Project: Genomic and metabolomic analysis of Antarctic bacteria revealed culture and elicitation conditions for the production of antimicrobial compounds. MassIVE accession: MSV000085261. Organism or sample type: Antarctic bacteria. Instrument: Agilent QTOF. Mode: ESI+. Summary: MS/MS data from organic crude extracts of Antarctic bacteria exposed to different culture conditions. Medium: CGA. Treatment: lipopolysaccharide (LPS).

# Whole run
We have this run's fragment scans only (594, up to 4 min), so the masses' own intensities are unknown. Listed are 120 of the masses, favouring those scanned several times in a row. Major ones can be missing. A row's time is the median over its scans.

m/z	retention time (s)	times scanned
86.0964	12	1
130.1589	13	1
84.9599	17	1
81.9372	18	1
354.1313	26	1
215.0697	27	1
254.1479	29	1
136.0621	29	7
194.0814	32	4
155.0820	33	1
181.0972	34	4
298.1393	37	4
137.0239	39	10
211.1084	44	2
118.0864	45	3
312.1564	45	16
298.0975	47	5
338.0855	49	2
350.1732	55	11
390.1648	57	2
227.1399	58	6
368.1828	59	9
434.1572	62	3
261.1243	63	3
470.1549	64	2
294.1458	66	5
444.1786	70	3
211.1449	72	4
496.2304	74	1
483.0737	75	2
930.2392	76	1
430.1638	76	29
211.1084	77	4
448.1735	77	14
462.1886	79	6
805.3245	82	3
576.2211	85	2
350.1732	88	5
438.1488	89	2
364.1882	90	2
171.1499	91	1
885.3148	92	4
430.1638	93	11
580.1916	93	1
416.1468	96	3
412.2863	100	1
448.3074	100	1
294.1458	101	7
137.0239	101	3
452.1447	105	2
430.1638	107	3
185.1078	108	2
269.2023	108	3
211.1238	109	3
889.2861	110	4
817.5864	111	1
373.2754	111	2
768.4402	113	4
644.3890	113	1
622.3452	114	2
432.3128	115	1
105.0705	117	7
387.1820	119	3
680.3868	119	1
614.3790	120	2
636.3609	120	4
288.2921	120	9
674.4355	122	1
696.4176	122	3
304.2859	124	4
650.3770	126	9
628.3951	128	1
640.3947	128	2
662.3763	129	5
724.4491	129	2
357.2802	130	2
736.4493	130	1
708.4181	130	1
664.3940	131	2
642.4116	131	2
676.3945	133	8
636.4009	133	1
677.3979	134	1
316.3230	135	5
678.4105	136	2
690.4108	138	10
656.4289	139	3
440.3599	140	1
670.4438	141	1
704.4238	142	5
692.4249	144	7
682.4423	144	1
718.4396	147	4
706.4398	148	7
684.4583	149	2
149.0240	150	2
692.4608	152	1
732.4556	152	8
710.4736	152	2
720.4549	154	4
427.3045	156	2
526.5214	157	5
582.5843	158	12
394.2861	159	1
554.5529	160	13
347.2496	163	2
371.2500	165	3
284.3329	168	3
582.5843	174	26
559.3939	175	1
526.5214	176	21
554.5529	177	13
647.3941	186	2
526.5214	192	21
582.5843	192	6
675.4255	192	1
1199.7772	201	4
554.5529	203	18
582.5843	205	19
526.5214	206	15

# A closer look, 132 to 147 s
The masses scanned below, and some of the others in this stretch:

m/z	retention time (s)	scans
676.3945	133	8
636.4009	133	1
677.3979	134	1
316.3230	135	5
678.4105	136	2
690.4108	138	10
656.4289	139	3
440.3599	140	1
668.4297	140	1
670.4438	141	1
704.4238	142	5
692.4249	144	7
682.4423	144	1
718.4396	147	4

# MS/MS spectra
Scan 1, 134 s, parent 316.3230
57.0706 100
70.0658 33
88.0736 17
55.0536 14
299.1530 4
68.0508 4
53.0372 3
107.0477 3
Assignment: [M+H]+ of C19H41NO2; a weak lead is 2-[2-hydroxyethyl(pentadecyl)amino]ethanol, CCCCCCCCCCCCCCCN(CCO)CCO or something close to it. (p = 0.55). Class: Organonitrogen compounds.
Fragment ions:
70.0658: C4H8N+
57.0706: C4H9+
55.0536: C4H7+

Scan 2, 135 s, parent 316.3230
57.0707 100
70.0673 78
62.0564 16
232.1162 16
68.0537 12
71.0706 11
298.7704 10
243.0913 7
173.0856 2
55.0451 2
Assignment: The ion is C19H42NO2+. This scan alone may not settle the call. Much of the strong signal is not assigned to this ion.

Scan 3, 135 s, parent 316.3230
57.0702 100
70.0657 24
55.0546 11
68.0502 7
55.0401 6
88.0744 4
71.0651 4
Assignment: [M+H]+ of C19H41NO2; a weak lead is 2-[2-hydroxyethyl(pentadecyl)amino]ethanol, CCCCCCCCCCCCCCCN(CCO)CCO or something close to it. (p = 0.56). Class: Organonitrogen compounds.
Fragment ions:
88.0744: C4H10NO+
70.0657: C4H8N+
68.0502: C4H6N+
57.0702: C4H9+
55.0546: C4H7+

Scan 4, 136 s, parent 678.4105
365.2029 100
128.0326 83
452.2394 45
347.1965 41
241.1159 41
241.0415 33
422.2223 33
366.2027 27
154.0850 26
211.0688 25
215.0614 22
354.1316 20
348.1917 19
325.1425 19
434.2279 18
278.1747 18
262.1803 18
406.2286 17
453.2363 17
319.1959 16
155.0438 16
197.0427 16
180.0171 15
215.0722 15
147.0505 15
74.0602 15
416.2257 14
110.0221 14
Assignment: Low-mass fragments fit 74.0602 C3H8NO+. Ranked ion formulas (unconfirmed): C37H61NO8P+ 0.12. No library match.

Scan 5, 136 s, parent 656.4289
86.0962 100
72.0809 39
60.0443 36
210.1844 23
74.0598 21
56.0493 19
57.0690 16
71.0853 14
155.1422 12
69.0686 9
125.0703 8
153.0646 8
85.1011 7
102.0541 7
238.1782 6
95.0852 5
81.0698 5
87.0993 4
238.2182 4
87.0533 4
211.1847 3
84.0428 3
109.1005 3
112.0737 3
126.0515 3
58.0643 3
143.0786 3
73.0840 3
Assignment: Low-mass fragments fit 102.0541 C4H8NO2+, 86.0962 C5H12N+, 85.1011 C6H13+, 74.0598 C3H8NO+, 72.0809 C4H10N+, 71.0853 C5H11+, 69.0686 C5H9+, 60.0443 C2H6NO+, 57.0690 C4H9+, 56.0493 C3H6N+. Commonly read as 86.0962 (leucine or isoleucine immonium), though other structures fit. No confident formula. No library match.

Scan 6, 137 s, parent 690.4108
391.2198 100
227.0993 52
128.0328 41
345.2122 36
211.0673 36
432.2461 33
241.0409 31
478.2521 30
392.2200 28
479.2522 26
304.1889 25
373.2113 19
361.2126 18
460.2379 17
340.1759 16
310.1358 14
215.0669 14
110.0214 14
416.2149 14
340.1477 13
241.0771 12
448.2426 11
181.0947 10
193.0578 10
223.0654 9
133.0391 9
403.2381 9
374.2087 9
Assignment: Ranked ion formulas (unconfirmed): C38H61NO8P+ 0.12. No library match.

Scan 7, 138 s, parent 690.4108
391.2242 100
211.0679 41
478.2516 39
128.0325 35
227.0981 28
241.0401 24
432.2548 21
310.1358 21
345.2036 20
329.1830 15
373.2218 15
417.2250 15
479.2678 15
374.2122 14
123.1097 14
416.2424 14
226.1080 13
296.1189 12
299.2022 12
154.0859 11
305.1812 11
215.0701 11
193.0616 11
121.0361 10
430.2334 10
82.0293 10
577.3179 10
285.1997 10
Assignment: Low-mass fragments fit 82.0293 C4H4NO+. Ranked ion formulas (unconfirmed): C38H61NO8P+ 0.10. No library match.

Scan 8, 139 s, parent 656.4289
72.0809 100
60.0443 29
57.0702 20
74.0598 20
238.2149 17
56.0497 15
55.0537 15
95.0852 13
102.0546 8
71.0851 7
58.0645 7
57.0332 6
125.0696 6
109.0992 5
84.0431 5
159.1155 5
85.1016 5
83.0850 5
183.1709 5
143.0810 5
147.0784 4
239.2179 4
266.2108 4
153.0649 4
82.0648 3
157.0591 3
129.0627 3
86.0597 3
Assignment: Low-mass fragments fit 102.0546 C4H8NO2+, 85.1016 C6H13+, 83.0850 C6H11+, 74.0598 C3H8NO+, 72.0809 C4H10N+, 71.0851 C5H11+, 60.0443 C2H6NO+, 58.0645 C3H8N+, 57.0702 C4H9+, 57.0332 C3H5O+, 56.0497 C3H6N+, 55.0537 C4H7+. No confident formula. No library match.

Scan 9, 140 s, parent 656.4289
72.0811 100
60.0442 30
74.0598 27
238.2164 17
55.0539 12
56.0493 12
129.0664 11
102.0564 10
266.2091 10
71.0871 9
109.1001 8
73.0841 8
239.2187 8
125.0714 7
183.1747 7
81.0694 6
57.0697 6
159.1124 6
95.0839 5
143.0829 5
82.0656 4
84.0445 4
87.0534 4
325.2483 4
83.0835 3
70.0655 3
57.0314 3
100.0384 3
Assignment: Low-mass fragments fit 74.0598 C3H8NO+, 72.0811 C4H10N+, 60.0442 C2H6NO+, 57.0697 C4H9+, 56.0493 C3H6N+, 55.0539 C4H7+. No confident formula. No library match.

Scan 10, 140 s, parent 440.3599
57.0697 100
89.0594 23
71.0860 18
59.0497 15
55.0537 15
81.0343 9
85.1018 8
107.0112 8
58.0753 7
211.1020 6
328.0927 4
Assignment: Likely formula C22H46O7 ([M+NH4]+, ion C22H50NO7+). (p = 0.83). Class: Organooxygen compounds.
Fragment ions:
89.0594: C4H9O2+
85.1018: C6H13+
81.0343: C5H5O+
71.0860: C5H11+
59.0497: C3H7O+
57.0697: C4H9+
55.0537: C4H7+
Structure candidates for C22H46O7 [M+NH4]+, most likely first:
CCCCCCCCCCOCCOCCOCCOCCOCCOCCO, p=50%
not listed, p=50%

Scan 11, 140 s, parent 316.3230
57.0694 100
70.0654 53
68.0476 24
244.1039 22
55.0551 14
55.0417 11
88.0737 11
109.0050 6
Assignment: [M+H]+ of C19H41NO2; a weak lead is 2-[2-hydroxyethyl(pentadecyl)amino]ethanol, CCCCCCCCCCCCCCCN(CCO)CCO or something close to it. (p = 0.55). Class: Organonitrogen compounds.
Fragment ions:
70.0654: C4H8N+
68.0476: C4H6N+
57.0694: C4H9+
55.0551: C4H7+

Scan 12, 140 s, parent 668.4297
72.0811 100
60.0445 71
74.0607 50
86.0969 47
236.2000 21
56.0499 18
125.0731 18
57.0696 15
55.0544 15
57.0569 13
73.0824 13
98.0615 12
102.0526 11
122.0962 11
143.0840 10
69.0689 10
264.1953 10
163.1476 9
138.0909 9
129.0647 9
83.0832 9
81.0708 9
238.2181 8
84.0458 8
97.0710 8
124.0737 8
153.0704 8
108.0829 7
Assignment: Low-mass fragments fit 122.0962 C8H12N+, 86.0969 C5H12N+, 81.0708 C6H9+, 74.0607 C3H8NO+, 72.0811 C4H10N+, 69.0689 C5H9+, 60.0445 C2H6NO+, 57.0696 C4H9+, 56.0499 C3H6N+, 55.0544 C4H7+. Commonly read as 86.0969 (leucine or isoleucine immonium), though other structures fit. No confident formula. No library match.

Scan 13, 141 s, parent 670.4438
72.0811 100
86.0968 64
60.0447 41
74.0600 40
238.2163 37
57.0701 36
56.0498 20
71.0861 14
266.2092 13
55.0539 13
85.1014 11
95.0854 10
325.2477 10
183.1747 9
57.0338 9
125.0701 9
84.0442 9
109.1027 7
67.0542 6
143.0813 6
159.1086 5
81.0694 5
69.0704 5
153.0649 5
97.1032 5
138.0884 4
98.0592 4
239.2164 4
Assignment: [M+H]+ of C33H59N5O9; a weak lead is Stephensiolide I, CCCCCCCCCCCC(=O)NC1C(=O)NC(CO)C(=O)NC(CO)C(=O)NC(C(C)C)C(=O)NC(C(C)CC)C(=O)OC1C or something close to it. (p = 0.51).
Fragment ions:
325.2477: C18H33N2O3+
238.2163: C15H28NO+
183.1747: C12H23O+
153.0649: C7H9N2O2+
143.0813: C6H11N2O2+
138.0884: C3H12N3O3+
125.0701: C6H9N2O+
98.0592: C5H8NO+
95.0854: C7H11+
86.0968: C5H12N+
85.1014: C6H13+
84.0442: C4H6NO+
81.0694: C6H9+
74.0600: C3H8NO+
72.0811: C4H10N+
71.0861: C5H11+
69.0704: C5H9+
67.0542: C5H7+
60.0447: C2H6NO+
57.0701: C4H9+
57.0338: C3H5O+
56.0498: C3H6N+
55.0539: C4H7+
Structure candidates for C33H59N5O9 [M+H]+, most likely first:
Stephensiolide I, CCCCCCCCCCCC(=O)NC1C(=O)NC(CO)C(=O)NC(CO)C(=O)NC(C(C)C)C(=O)NC(C(C)CC)C(=O)OC1C, p=37%
not listed, p=63%

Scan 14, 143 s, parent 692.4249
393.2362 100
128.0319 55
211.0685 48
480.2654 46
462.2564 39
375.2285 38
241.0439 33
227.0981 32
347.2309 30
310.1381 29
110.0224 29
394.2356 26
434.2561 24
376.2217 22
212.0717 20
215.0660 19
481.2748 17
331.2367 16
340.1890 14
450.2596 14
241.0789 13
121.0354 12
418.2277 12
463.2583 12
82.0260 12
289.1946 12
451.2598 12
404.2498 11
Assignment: Comes out with scan 13, and the two masses fit one molecule, C33H59N5O9, as [M+H]+ there and [M+Na]+ here. That would make the ion C33H59N5NaO9+.
Fragment ions:
128.0319: C3H7NNaO3+
82.0260: C2H5NNaO+

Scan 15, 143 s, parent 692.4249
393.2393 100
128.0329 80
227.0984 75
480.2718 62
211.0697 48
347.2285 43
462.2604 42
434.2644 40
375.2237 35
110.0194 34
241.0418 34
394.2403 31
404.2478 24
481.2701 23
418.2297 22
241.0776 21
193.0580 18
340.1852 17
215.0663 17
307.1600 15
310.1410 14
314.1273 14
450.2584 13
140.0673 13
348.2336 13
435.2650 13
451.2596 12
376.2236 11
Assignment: Comes out with scan 13, and together they fit one molecule, C33H59N5O9, as [M+H]+ there and [M+Na]+ here. The ion is then C33H59N5NaO9+.
Fragment ions:
480.2718: C24H38N3O7+

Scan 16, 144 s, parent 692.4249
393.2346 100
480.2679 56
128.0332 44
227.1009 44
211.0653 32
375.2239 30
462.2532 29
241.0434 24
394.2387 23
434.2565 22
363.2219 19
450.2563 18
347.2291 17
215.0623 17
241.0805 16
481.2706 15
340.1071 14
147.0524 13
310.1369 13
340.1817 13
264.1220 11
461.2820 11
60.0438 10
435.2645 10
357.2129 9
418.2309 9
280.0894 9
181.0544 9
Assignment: Comes out with scan 13, and together they fit one molecule, C33H59N5O9, as [M+H]+ there and [M+Na]+ here. The ion is then C33H59N5NaO9+.
Fragment ions:
211.0653: C4H11N4O6+
128.0332: C5H6NO3+
60.0438: C2H6NO+

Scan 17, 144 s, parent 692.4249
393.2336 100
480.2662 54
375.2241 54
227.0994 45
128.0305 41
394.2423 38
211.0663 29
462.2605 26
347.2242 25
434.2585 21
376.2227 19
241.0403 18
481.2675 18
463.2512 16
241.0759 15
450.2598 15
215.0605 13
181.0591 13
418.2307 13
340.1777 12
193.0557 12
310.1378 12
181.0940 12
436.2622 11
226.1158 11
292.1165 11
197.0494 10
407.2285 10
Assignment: Appears at about the same time as scan 13, and the two masses fit one molecule, C33H59N5O9, as [M+H]+ there and [M+Na]+ here. So this ion is probably C33H59N5NaO9+.
Fragment ions:
128.0305: C3H7NNaO3+

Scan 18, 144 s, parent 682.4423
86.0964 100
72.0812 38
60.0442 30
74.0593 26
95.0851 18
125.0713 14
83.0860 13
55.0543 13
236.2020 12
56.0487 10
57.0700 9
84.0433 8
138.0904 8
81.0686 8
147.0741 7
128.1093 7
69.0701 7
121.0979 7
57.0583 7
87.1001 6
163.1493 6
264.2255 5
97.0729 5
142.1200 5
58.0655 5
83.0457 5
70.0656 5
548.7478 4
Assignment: Ion formula probably C34H60N5O9+. (p = 0.56).
Fragment ions:
264.2255: C12H30N3O3+
236.2020: C15H26NO+
138.0904: C8H12NO+
125.0713: C6H9N2O+
121.0979: C4H13N2O2+
95.0851: C7H11+
86.0964: C5H12N+
84.0433: C4H6NO+
83.0860: C6H11+
81.0686: C6H9+
74.0593: C3H8NO+
72.0812: C4H10N+
70.0656: C4H8N+
69.0701: C5H9+
60.0442: C2H6NO+
58.0655: C3H8N+
57.0700: C4H9+
56.0487: C3H6N+
55.0543: C4H7+
Structure candidates for C34H59N5O9 [M+H]+, most likely first:
CCCCCCC=CCCCC(=O)NC1C(=O)NC(CO)C(=O)NC(CO)C(=O)NC(C(C)CC)C(=O)NC(C(C)CC)C(=O)OC1C (in silico), p=9%
Stephensiolide H, CCCCCCCC=CCCCC(=O)NC1C(=O)NC(CO)C(=O)NC(CO)C(=O)NC(C(C)C)C(=O)NC(C(C)CC)C(=O)OC1C, p=3%
not listed, p=88%

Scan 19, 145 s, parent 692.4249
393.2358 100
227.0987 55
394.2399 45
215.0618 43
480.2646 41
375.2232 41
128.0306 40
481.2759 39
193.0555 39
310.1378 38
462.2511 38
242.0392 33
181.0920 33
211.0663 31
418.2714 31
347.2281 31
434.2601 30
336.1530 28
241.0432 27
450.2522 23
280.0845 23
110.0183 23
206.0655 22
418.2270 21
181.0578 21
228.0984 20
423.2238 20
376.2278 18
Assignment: Elutes with scan 13, and the two masses fit one molecule, C33H59N5O9, as [M+H]+ there and [M+Na]+ here. The ion is then C33H59N5NaO9+.
Fragment ions:
418.2714: C23H36N3O4+
181.0920: C4H13N4O4+
128.0306: C3H7NNaO3+

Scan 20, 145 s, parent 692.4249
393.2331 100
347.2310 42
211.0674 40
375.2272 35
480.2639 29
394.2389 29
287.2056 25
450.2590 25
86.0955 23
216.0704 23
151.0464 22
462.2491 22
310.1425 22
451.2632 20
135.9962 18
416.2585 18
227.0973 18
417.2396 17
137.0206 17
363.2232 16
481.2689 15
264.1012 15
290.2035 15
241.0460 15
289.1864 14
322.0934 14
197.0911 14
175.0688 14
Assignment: Comes out with scan 13, and together they fit one molecule, C33H59N5O9, as [M+H]+ there and [M+Na]+ here. That would make the ion C33H59N5NaO9+.
Fragment ions:
417.2396: C23H33N2O5+
175.0688: C4H12N2NaO4+
137.0206: C5H6NaO3+
86.0955: C5H12N+

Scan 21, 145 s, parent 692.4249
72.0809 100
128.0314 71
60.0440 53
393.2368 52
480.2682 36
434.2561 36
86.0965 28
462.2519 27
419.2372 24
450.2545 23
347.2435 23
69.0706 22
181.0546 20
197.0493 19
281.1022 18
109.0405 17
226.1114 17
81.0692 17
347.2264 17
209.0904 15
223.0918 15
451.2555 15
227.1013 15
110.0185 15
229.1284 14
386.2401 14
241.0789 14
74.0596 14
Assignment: Elutes with scan 13, and the two masses fit one molecule, C33H59N5O9, as [M+H]+ there and [M+Na]+ here. The ion is then C33H59N5NaO9+.
Fragment ions:
128.0314: C3H7NNaO3+
109.0405: C5H5N2O+
86.0965: C5H12N+
81.0692: C6H9+
74.0596: C3H8NO+
72.0809: C4H10N+
69.0706: C5H9+
60.0440: C2H6NO+

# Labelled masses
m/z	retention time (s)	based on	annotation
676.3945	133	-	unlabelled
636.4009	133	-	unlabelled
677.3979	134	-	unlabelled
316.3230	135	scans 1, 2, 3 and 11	tentatively 2-[2-hydroxyethyl(pentadecyl)amino]ethanol or an isomer, C19H41NO2 [M+H]+, usually a lab contaminant
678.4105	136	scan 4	unlabelled
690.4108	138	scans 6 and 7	unlabelled
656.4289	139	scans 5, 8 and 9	unlabelled
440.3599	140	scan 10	probably C22H46O7 [M+NH4]+
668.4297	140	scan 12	unlabelled
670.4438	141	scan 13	tentatively Stephensiolide I or an isomer, C33H59N5O9 [M+H]+
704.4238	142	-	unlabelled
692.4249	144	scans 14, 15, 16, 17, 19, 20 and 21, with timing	probably [M+Na]+ of the molecule that gives 670.4438 (tentatively Stephensiolide I or an isomer)
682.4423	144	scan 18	tentatively C34H60N5O9+
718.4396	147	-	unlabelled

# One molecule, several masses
- At 141 s, 2 masses probably come from one molecule, tentatively Stephensiolide I or an isomer (C33H59N5O9): 670.4438 [M+H]+ and 692.4249 [M+Na]+.